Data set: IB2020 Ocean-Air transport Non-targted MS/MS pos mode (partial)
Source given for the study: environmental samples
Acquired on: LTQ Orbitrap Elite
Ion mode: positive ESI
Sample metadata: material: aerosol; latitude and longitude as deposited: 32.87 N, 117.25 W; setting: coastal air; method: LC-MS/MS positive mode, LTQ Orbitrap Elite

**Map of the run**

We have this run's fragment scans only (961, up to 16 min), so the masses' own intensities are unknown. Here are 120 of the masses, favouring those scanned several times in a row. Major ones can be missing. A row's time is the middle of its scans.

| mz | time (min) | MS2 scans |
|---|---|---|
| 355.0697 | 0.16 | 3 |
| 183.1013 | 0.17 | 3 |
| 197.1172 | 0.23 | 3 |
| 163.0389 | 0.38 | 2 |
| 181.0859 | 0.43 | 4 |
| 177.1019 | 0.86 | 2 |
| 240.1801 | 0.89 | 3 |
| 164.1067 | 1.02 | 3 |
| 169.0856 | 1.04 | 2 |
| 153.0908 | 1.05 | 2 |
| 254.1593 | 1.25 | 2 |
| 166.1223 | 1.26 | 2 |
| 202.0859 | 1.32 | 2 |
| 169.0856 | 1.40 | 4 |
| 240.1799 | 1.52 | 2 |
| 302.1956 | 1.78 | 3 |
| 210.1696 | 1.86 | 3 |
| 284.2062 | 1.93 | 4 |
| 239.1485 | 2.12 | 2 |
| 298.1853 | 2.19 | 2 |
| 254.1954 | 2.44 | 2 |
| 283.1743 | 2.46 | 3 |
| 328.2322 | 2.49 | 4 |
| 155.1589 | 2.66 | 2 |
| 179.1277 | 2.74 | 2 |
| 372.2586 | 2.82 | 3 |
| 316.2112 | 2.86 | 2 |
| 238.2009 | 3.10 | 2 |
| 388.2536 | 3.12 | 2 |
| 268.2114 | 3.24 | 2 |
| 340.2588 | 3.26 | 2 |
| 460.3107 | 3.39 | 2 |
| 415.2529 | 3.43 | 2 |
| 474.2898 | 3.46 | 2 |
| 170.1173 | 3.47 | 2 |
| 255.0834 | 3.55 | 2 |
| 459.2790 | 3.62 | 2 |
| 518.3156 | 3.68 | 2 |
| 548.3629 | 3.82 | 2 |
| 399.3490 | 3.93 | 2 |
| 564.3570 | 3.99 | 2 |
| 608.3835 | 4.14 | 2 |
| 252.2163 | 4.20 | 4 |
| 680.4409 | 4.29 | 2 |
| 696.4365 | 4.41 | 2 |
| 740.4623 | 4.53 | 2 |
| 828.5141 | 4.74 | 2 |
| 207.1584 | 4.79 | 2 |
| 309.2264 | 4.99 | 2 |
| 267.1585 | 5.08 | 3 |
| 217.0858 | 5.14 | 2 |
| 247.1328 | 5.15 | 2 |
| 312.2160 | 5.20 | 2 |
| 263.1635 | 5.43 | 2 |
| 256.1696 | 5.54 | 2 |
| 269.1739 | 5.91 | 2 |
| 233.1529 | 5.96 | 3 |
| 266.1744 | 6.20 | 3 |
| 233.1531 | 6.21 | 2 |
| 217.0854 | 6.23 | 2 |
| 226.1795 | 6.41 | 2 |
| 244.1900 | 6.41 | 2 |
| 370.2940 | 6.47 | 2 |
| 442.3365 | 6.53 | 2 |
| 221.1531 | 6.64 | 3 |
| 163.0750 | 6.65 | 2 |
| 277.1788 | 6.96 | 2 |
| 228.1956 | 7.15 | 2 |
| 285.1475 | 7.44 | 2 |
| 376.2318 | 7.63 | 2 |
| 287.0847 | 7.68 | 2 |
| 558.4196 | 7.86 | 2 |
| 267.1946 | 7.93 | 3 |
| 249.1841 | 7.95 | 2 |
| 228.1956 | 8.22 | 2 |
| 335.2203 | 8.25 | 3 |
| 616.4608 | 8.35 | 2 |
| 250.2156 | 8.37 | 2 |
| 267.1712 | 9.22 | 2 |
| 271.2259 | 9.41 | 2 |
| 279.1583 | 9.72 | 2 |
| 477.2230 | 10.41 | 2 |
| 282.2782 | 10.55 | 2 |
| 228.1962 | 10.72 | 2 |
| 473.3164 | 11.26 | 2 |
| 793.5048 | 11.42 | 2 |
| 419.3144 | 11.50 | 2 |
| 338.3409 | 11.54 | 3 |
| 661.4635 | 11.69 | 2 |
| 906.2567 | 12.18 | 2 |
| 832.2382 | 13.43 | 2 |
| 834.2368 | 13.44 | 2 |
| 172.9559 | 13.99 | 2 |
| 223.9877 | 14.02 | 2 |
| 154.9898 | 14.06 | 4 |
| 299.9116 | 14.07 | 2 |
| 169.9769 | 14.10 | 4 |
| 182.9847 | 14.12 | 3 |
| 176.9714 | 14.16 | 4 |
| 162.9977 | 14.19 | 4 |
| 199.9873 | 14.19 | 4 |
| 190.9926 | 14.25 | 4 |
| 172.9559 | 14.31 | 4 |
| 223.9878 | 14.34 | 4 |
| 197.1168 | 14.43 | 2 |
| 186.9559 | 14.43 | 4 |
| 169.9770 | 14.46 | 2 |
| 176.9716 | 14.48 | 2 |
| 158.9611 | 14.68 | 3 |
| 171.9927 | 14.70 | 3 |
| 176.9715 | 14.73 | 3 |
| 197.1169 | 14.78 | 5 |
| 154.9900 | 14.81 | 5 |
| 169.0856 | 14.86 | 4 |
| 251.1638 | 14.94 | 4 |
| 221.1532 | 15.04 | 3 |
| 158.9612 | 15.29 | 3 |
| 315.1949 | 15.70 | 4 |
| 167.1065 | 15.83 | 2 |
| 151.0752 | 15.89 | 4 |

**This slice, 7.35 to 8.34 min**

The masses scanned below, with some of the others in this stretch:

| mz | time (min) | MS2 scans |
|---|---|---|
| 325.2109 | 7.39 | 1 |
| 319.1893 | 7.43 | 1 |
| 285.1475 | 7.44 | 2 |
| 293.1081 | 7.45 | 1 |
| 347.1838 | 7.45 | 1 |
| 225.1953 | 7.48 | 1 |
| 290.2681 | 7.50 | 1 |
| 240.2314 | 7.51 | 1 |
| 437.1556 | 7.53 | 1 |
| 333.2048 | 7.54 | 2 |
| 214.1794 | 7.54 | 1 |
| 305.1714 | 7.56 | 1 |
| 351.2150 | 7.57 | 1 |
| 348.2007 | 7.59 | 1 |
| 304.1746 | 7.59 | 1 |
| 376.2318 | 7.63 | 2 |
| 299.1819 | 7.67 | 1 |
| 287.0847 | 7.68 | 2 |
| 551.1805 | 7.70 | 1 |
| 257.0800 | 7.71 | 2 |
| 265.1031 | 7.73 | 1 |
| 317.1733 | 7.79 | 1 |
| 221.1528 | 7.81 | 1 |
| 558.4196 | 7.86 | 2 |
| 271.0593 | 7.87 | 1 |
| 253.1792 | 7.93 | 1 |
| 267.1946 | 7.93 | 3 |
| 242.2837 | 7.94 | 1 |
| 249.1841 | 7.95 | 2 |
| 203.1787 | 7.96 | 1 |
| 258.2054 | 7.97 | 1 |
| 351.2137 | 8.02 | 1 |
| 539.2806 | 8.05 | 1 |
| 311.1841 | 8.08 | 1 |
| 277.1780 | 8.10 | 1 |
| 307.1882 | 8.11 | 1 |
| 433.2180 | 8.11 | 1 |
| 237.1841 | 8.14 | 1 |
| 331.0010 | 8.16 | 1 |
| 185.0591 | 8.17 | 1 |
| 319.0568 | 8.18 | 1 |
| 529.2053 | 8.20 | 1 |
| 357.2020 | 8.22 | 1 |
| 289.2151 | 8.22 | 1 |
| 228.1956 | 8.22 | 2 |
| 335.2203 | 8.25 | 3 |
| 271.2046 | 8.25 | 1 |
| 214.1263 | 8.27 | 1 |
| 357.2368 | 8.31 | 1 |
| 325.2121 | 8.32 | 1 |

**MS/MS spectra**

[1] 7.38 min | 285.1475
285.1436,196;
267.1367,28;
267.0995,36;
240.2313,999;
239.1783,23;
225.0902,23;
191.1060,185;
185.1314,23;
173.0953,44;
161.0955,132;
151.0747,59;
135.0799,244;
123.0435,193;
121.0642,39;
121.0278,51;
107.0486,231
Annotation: Ion C18H21O3+, likely [M+H]+ of C18H20O3; structure open.

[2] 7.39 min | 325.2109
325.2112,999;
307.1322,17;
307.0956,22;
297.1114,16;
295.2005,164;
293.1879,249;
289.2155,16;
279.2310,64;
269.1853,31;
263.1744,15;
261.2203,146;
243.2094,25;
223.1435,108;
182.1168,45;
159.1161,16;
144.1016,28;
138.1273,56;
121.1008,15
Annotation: Tentative composition C17H29N2O4+.

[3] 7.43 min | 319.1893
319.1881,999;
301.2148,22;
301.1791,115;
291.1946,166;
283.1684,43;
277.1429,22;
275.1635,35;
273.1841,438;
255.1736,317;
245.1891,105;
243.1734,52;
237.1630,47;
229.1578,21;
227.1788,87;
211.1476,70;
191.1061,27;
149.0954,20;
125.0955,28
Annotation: Ion formula C19H27O4+; adduct and structure open.
Fragment ions: 125.0955 = C8H13O+ loss of C11H14O3; 149.0954 = C10H13O+ loss of C9H14O3; 191.1061 = C12H15O2+ loss of C7H12O2; 211.1476 = C16H19+ loss of C3H8O4; 227.1788 = C17H23+ loss of C2H4O4; 229.1578 = C16H21O+ loss of C3H6O3; 237.1630 = C18H21+; 243.1734 = C17H23O+ loss of C2H4O3; 245.1891 = C17H25O+ loss of C2H2O3; 255.1736 = C18H23O+ loss of CH2O2 + H2O; 273.1841 = C18H25O2+ loss of CH2O2; 275.1635 = C17H23O3+ loss of C2H4O; 277.1429 = C16H21O4+ loss of C3H6; 283.1684 = C19H23O2+ loss of 2 H2O; 291.1946 = C18H27O3+ loss of CO; 301.1791 = C19H25O3+ loss of H2O; 319.1881 = C19H27O4+ (precursor)

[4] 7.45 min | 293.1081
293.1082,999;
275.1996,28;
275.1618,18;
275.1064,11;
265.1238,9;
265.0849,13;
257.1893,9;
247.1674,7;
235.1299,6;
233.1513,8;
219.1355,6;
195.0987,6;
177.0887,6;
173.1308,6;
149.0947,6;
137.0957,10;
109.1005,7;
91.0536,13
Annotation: Small ions: 91.0536 C7H7+. Possible markers: 91.0536 (benzyl or tropylium).

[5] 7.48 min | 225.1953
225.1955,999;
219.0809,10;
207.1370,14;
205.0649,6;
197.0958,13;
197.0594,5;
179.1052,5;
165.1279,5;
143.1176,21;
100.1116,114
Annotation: Tentatively Dicyclohexylurea, O=C(NC1CCCCC1)NC1CCCCC1 or a related isomer (C13H24N2O, [M+H]+). A better scan would help confirm this.
Structure candidates for C13H24N2O [M+H]+, most likely first: Dicyclohexylurea, O=C(NC1CCCCC1)NC1CCCCC1 (30%); something else (70%)
Fragment ions: 100.1116 = C6H14N+ loss of C7H11NO; 143.1176 = C7H15N2O+ loss of C6H10; 225.1955 = C13H25N2O+ (precursor)

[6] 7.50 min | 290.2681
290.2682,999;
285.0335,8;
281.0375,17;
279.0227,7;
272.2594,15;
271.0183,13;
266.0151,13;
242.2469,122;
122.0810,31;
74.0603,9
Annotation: Ion formula C16H36NO3+; adduct and structure open. A better scan would help confirm this.
Fragment ions: 74.0603 = C3H8NO+; 122.0810 = C4H12NO3+ loss of C12H24; 242.2469 = C15H32NO+ loss of CH4O2; 290.2682 = C16H36NO3+ (precursor)

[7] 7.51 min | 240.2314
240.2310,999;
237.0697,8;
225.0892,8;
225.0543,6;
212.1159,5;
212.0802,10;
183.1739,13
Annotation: Tentative composition C15H30NO+.

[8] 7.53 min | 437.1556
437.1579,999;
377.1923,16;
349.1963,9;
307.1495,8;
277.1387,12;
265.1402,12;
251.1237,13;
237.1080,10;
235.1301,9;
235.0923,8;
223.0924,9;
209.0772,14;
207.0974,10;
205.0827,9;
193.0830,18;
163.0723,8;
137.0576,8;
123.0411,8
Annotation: Tentative composition C23H26NaO7+.
Structure candidates for C23H26O7 [M+Na]+, most likely first: C=CCc1cc(OC)c(OC(C)C(OC(C)=O)c2ccc3c(c2)OCO3)c(OC)c1 (15%); something else (85%)
Fragment ions: 123.0411 = C5H8NaO2+; 137.0576 = C6H10NaO2+; 163.0723 = C8H12NaO2+; 193.0830 = C9H14NaO3+; 205.0827 = C10H14NaO3+; 209.0772 = C9H14NaO4+; 223.0924 = C10H16NaO4+; 235.0923 = C11H16NaO4+; 235.1301 = C12H20NaO3+; 237.1080 = C11H18NaO4+; 251.1237 = C12H20NaO4+ loss of C11H6O3; 437.1579 = C23H26NaO7+ (precursor)

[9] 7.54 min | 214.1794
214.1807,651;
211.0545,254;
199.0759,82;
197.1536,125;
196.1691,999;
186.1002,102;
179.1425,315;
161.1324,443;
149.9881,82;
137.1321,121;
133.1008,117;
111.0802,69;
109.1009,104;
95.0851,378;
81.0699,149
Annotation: Ion C12H24NO2+, likely [M+H]+ of C12H23NO2; structure open.
Fragment ions: 81.0699 = C6H9+ loss of C6H15NO2; 95.0851 = C7H11+ loss of C5H13NO2; 109.1009 = C8H13+ loss of C4H11NO2; 111.0802 = C7H11O+ loss of C5H13NO; 133.1008 = C10H13+; 137.1321 = C10H17+ loss of C2H7NO2; 161.1324 = C12H17+ loss of 2 H2O + NH3; 179.1425 = C12H19O+ loss of H2O + NH3; 196.1691 = C12H22NO+ loss of H2O; 197.1536 = C12H21O2+ loss of NH3; 214.1807 = C12H24NO2+ (precursor)

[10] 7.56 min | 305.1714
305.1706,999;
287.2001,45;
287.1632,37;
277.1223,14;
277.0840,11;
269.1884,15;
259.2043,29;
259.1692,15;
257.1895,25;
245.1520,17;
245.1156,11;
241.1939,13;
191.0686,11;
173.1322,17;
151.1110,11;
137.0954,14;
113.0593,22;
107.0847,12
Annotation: Ion C16H26NaO4+, likely [M+Na]+ of C16H26O4; structure open.

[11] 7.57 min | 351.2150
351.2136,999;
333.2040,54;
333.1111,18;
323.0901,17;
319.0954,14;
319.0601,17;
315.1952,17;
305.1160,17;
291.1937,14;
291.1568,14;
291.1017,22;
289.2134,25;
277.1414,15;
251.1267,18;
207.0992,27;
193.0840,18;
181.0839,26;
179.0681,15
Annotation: Ion formula C20H31O5+; adduct and structure open. A better scan would help confirm this.

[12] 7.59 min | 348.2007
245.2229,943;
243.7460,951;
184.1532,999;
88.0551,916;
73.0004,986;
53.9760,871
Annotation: Tentative composition C16H30NO7+. A better scan would help confirm this.

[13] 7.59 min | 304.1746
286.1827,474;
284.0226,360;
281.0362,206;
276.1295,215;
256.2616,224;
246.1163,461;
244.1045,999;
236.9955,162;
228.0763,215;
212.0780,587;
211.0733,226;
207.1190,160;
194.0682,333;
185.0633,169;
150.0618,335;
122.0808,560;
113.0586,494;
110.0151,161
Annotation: Ion formula C14H26NO6+; adduct and structure open. A better scan would help confirm this.

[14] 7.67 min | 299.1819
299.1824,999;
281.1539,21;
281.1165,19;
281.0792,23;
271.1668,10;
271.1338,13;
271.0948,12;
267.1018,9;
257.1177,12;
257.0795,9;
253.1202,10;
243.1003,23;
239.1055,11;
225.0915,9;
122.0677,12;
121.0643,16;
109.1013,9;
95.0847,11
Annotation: Small ions: 109.1013 C8H13+, 95.0847 C7H11+.

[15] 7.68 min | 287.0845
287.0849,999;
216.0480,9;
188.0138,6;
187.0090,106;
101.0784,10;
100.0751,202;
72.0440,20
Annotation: Small ions: 100.0751 C5H10NO+, 72.0440 C3H6NO+.

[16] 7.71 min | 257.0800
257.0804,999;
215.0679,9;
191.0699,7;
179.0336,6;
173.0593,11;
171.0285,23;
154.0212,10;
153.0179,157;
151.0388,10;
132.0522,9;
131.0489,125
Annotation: C15H12O4, seen as [M+H]+. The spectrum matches Pinocembrin, O=C1CC(c2ccccc2)Oc2cc(O)cc(O)c21 (MSI level 2). Class: Phenylpropanoids and polyketides / Flavonoids.
Fragment ions: 131.0489 = C9H7O+ loss of C6H6O3; 151.0388 = C8H7O3+ loss of C7H6O; 153.0179 = C7H5O4+ loss of C8H8; 173.0593 = C11H9O2+ loss of C4H4O2; 179.0336 = C9H7O4+ loss of C6H6; 191.0699 = C11H11O3+ loss of C4H2O; 257.0804 = C15H13O4+ (precursor)

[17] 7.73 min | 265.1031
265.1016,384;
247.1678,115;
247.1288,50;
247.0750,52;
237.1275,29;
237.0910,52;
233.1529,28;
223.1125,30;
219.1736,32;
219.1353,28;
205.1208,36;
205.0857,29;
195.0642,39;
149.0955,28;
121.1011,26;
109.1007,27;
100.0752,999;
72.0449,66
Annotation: Small ions: 100.0752 C5H10NO+. Ranked ion formulas (unconfirmed): C10H21N2O2S2+ 0.10.

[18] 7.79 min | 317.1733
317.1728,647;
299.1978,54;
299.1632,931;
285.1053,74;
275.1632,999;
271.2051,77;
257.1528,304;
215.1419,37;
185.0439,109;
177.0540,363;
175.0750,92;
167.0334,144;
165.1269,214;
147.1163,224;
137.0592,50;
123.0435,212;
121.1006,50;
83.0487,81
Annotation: Ion C19H25O4+, likely [M+H]+ of C19H24O4; structure open.
Fragment ions: 83.0487 = C5H7O+; 121.1006 = C9H13+ loss of C10H12O4; 123.0435 = C7H7O2+ loss of C12H18O2; 137.0592 = C8H9O2+ loss of C11H16O2; 147.1163 = C11H15+ loss of C8H10O4; 165.1269 = C11H17O+ loss of C8H8O3; 167.0334 = C8H7O4+ loss of C11H18; 175.0750 = C11H11O2+ loss of C8H14O2; 177.0540 = C10H9O3+ loss of C9H16O; 257.1528 = C17H21O2+ loss of C2H4O2; 275.1632 = C17H23O3+ loss of C2H2O; 299.1632 = C19H23O3+ loss of H2O; 317.1728 = C19H25O4+ (precursor)

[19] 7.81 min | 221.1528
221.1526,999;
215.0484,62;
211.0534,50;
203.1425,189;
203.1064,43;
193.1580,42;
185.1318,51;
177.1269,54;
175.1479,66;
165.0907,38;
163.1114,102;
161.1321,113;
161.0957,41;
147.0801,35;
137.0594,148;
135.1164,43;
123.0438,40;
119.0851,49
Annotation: Ion formula C14H21O2+; adduct and structure open.
Fragment ions: 119.0851 = C9H11+ loss of C5H10O2; 123.0438 = C7H7O2+ loss of C7H14; 135.1164 = C10H15+ loss of C4H6O2; 137.0594 = C8H9O2+ loss of C6H12; 147.0801 = C10H11O+ loss of C4H10O; 161.0957 = C11H13O+ loss of C3H8O; 161.1321 = C12H17+ loss of C2H4O2; 163.1114 = C11H15O+ loss of C3H6O; 165.0907 = C10H13O2+ loss of C4H8; 175.1479 = C13H19+ loss of CH2O2; 177.1269 = C12H17O+ loss of C2H4O; 185.1318 = C14H17+ loss of 2 H2O; 193.1580 = C13H21O+ loss of CO; 203.1425 = C14H19O+ loss of H2O; 221.1526 = C14H21O2+ (precursor)

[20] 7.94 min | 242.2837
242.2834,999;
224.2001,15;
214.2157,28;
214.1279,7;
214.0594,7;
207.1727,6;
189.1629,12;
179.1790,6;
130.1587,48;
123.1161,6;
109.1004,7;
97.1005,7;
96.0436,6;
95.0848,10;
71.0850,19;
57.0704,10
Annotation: Ion formula C16H36N+; adduct and structure open.

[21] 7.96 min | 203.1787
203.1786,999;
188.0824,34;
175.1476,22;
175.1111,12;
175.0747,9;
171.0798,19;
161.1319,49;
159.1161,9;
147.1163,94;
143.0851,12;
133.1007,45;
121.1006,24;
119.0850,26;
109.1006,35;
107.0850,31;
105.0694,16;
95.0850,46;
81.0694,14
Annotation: Ion formula C15H23+; adduct and structure open.
Fragment ions: 81.0694 = C6H9+ loss of C9H14; 95.0850 = C7H11+ loss of C8H12; 105.0694 = C8H9+ loss of C7H14; 107.0850 = C8H11+ loss of C7H12; 109.1006 = C8H13+ loss of C7H10; 119.0850 = C9H11+ loss of C6H12; 121.1006 = C9H13+ loss of C6H10; 133.1007 = C10H13+ loss of C5H10; 147.1163 = C11H15+ loss of C4H8; 159.1161 = C12H15+ loss of C3H8; 161.1319 = C12H17+ loss of C3H6; 175.1476 = C13H19+ loss of C2H4; 203.1786 = C15H23+ (precursor)

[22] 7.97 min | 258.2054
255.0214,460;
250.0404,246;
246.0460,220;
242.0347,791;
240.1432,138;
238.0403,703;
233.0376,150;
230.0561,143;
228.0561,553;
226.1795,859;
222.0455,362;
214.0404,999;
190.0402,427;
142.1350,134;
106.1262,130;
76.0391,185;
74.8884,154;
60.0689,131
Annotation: Tentative composition C14H28NO3+. A better scan would help confirm this.

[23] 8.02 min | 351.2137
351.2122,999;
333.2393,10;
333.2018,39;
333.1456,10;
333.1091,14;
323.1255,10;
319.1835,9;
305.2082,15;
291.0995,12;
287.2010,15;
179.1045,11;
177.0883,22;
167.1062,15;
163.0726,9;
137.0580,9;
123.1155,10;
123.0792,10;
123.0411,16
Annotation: Tentative composition C18H32NaO5+. The call may need more than this one scan.
Fragment ions: 123.0411 = C5H8NaO2+; 123.0792 = C8H11O+; 123.1155 = C9H15+; 163.0726 = C8H12NaO2+ loss of C10H20O3; 167.1062 = C10H15O2+ loss of C8H17NaO3; 177.0883 = C9H14NaO2+ loss of C9H18O3; 179.1045 = C9H16NaO2+ loss of C9H16O3; 305.2082 = C17H30NaO3+ loss of CH2O2; 333.2018 = C18H30NaO4+ loss of H2O; 351.2122 = C18H32NaO5+ (precursor)

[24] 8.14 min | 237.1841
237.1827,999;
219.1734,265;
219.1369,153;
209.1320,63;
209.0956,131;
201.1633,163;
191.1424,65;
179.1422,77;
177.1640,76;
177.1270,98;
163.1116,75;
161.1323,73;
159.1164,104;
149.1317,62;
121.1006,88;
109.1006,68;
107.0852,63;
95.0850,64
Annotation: Ion C15H25O2+, likely [M+H]+ of C15H24O2; structure open.
Fragment ions: 95.0850 = C7H11+ loss of C8H14O2; 107.0852 = C8H11+ loss of C7H14O2; 109.1006 = C8H13+ loss of C7H12O2; 121.1006 = C9H13+ loss of C6H12O2; 149.1317 = C11H17+ loss of C4H8O2; 159.1164 = C12H15+; 161.1323 = C12H17+ loss of C3H8O2; 163.1116 = C11H15O+ loss of C4H10O; 177.1270 = C12H17O+ loss of C3H8O; 177.1640 = C13H21+ loss of C2H4O2; 179.1422 = C12H19O+ loss of C3H6O; 191.1424 = C13H19O+ loss of C2H6O; 201.1633 = C15H21+ loss of 2 H2O; 219.1734 = C15H23O+ loss of H2O; 237.1827 = C15H25O2+ (precursor)

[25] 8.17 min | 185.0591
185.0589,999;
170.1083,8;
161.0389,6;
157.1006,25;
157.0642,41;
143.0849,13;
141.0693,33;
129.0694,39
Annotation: Ion formula C12H9O2+; adduct and structure open.
Fragment ions: 129.0694 = C10H9+ loss of C2O2; 141.0693 = C11H9+ loss of CO2; 157.0642 = C11H9O+ loss of CO; 185.0589 = C12H9O2+ (precursor)

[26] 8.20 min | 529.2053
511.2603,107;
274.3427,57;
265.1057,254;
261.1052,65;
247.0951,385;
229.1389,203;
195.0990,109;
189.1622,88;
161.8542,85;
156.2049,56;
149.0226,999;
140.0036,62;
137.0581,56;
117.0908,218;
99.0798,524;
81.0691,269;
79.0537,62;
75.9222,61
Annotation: Small ions: 117.0908 C6H13O2+, 99.0798 C6H11O+, 81.0691 C6H9+, 79.0537 C6H7+.

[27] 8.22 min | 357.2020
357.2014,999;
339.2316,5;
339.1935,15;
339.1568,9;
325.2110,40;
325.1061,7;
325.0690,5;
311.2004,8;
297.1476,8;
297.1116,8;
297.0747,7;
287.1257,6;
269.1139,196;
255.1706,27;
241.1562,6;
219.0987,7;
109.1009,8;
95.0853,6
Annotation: Ion C20H30NaO4+, likely [M+Na]+ of C20H30O4; structure open.
Fragment ions: 109.1009 = C8H13+; 255.1706 = C16H24NaO+ loss of C4H6O3; 269.1139 = C15H18NaO3+ loss of C5H12O; 357.2014 = C20H30NaO4+ (precursor)

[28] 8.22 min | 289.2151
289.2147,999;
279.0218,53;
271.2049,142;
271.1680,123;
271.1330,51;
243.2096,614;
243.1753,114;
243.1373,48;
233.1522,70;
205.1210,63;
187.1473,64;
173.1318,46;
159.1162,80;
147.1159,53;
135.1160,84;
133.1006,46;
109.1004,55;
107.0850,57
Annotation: Ion formula C19H29O2+; adduct and structure open.
Fragment ions: 107.0850 = C8H11+ loss of C11H18O2; 109.1004 = C8H13+ loss of C11H16O2; 133.1006 = C10H13+ loss of C9H16O2; 135.1160 = C10H15+ loss of C9H14O2; 147.1159 = C11H15+ loss of C8H14O2; 159.1162 = C12H15+ loss of C7H14O2; 173.1318 = C13H17+ loss of C6H12O2; 187.1473 = C14H19+ loss of C5H10O2; 205.1210 = C13H17O2+ loss of C6H12; 233.1522 = C15H21O2+ loss of C4H8; 243.2096 = C18H27+ loss of CH2O2; 271.2049 = C19H27O+ loss of H2O; 289.2147 = C19H29O2+ (precursor)

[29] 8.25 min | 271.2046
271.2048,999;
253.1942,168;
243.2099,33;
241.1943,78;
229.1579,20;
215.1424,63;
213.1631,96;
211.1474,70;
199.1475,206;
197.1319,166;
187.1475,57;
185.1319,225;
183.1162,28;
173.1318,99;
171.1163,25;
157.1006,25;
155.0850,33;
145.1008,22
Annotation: Ion formula C19H27O+; adduct and structure open.
Fragment ions: 145.1008 = C11H13+ loss of C8H14O; 155.0850 = C12H11+ loss of C7H16O; 157.1006 = C12H13+ loss of C7H14O; 171.1163 = C13H15+ loss of C6H12O; 173.1318 = C13H17+ loss of C6H10O; 183.1162 = C14H15+ loss of C5H12O; 185.1319 = C14H17+ loss of C5H10O; 187.1475 = C14H19+ loss of C5H8O; 197.1319 = C15H17+ loss of C4H10O; 199.1475 = C15H19+ loss of C4H8O; 211.1474 = C16H19+ loss of C3H8O; 213.1631 = C16H21+ loss of C3H6O; 215.1424 = C15H19O+ loss of C4H8; 229.1579 = C16H21O+ loss of C3H6; 241.1943 = C18H25+ loss of CH2O; 243.2099 = C18H27+ loss of CO; 253.1942 = C19H25+ loss of H2O; 271.2048 = C19H27O+ (precursor)

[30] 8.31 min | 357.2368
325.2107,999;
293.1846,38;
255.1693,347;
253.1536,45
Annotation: Ion formula C18H33N2O5+; adduct and structure open.
Fragment ions: 253.1536 = C13H21N2O3+ loss of C5H12O2; 255.1693 = C13H23N2O3+ loss of C5H10O2; 325.2107 = C17H29N2O4+ loss of CH4O

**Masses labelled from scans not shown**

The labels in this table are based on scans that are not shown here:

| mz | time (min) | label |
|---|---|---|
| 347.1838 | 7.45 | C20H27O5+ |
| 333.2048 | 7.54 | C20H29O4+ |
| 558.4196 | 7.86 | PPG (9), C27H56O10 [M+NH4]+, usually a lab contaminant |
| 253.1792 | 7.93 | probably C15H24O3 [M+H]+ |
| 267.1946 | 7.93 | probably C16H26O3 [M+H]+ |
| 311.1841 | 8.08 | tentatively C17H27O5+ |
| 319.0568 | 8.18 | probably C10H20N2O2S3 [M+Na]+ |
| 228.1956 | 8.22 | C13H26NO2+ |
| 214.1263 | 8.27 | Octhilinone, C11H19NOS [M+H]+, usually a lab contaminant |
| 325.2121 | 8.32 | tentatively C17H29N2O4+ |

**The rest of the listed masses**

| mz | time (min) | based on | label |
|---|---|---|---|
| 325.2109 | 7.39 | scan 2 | tentatively C17H29N2O4+ |
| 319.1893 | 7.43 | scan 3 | C19H27O4+ |
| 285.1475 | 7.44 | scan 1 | probably C18H20O3 [M+H]+ |
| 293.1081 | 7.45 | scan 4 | unassigned |
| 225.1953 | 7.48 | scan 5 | tentatively Dicyclohexylurea or an isomer, C13H24N2O [M+H]+, usually a lab contaminant |
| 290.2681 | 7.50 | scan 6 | probably C16H36NO3+ |
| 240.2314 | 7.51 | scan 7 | tentatively C15H30NO+ |
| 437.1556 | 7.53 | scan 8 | tentatively C23H26NaO7+ |
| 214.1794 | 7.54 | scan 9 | probably C12H23NO2 [M+H]+ |
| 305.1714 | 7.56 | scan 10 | probably C16H26O4 [M+Na]+ |
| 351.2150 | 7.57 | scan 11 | probably C20H31O5+ |
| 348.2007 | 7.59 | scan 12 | tentatively C16H30NO7+ |
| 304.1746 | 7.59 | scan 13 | probably C14H26NO6+ |
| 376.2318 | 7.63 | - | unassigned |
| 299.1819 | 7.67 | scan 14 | unassigned |
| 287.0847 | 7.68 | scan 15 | unassigned |
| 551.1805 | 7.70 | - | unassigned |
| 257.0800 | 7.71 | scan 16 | putatively Pinocembrin, C15H12O4 [M+H]+ |
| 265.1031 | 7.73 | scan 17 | unassigned |
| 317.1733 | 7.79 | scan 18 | probably C19H24O4 [M+H]+ |
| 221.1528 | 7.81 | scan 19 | C14H21O2+ |
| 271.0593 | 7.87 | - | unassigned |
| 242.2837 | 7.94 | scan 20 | probably C16H36N+ |
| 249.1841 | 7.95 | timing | probably [M+H-H2O]+ of the molecule that gives 267.1946 (C16H26O3) |
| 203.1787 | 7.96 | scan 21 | C15H23+ |
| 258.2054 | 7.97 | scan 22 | tentatively C14H28NO3+ |
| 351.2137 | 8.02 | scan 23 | tentatively C18H32NaO5+ |
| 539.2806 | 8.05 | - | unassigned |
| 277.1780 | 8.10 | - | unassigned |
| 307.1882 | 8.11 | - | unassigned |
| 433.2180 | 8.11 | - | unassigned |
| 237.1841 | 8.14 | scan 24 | probably C15H24O2 [M+H]+ |
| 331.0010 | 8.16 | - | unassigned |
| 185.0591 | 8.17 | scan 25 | C12H9O2+ |
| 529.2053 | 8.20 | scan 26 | unassigned |
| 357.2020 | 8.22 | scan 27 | probably C20H30O4 [M+Na]+ |
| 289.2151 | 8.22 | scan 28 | C19H29O2+ |
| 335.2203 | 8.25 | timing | probably [M+H]+ of the molecule that gives 357.2020 (C20H30O4) |
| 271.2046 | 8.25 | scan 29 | C19H27O+ |
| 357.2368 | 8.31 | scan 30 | C18H33N2O5+ |

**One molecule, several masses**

- At 7.93 min, 2 masses probably come from one molecule, C16H26O3: 267.1946 [M+H]+ and 249.1841 [M+H-H2O]+.
- At 8.22 min, 2 masses probably come from one molecule, C20H30O4: 357.2020 [M+Na]+ and 335.2203 [M+H]+.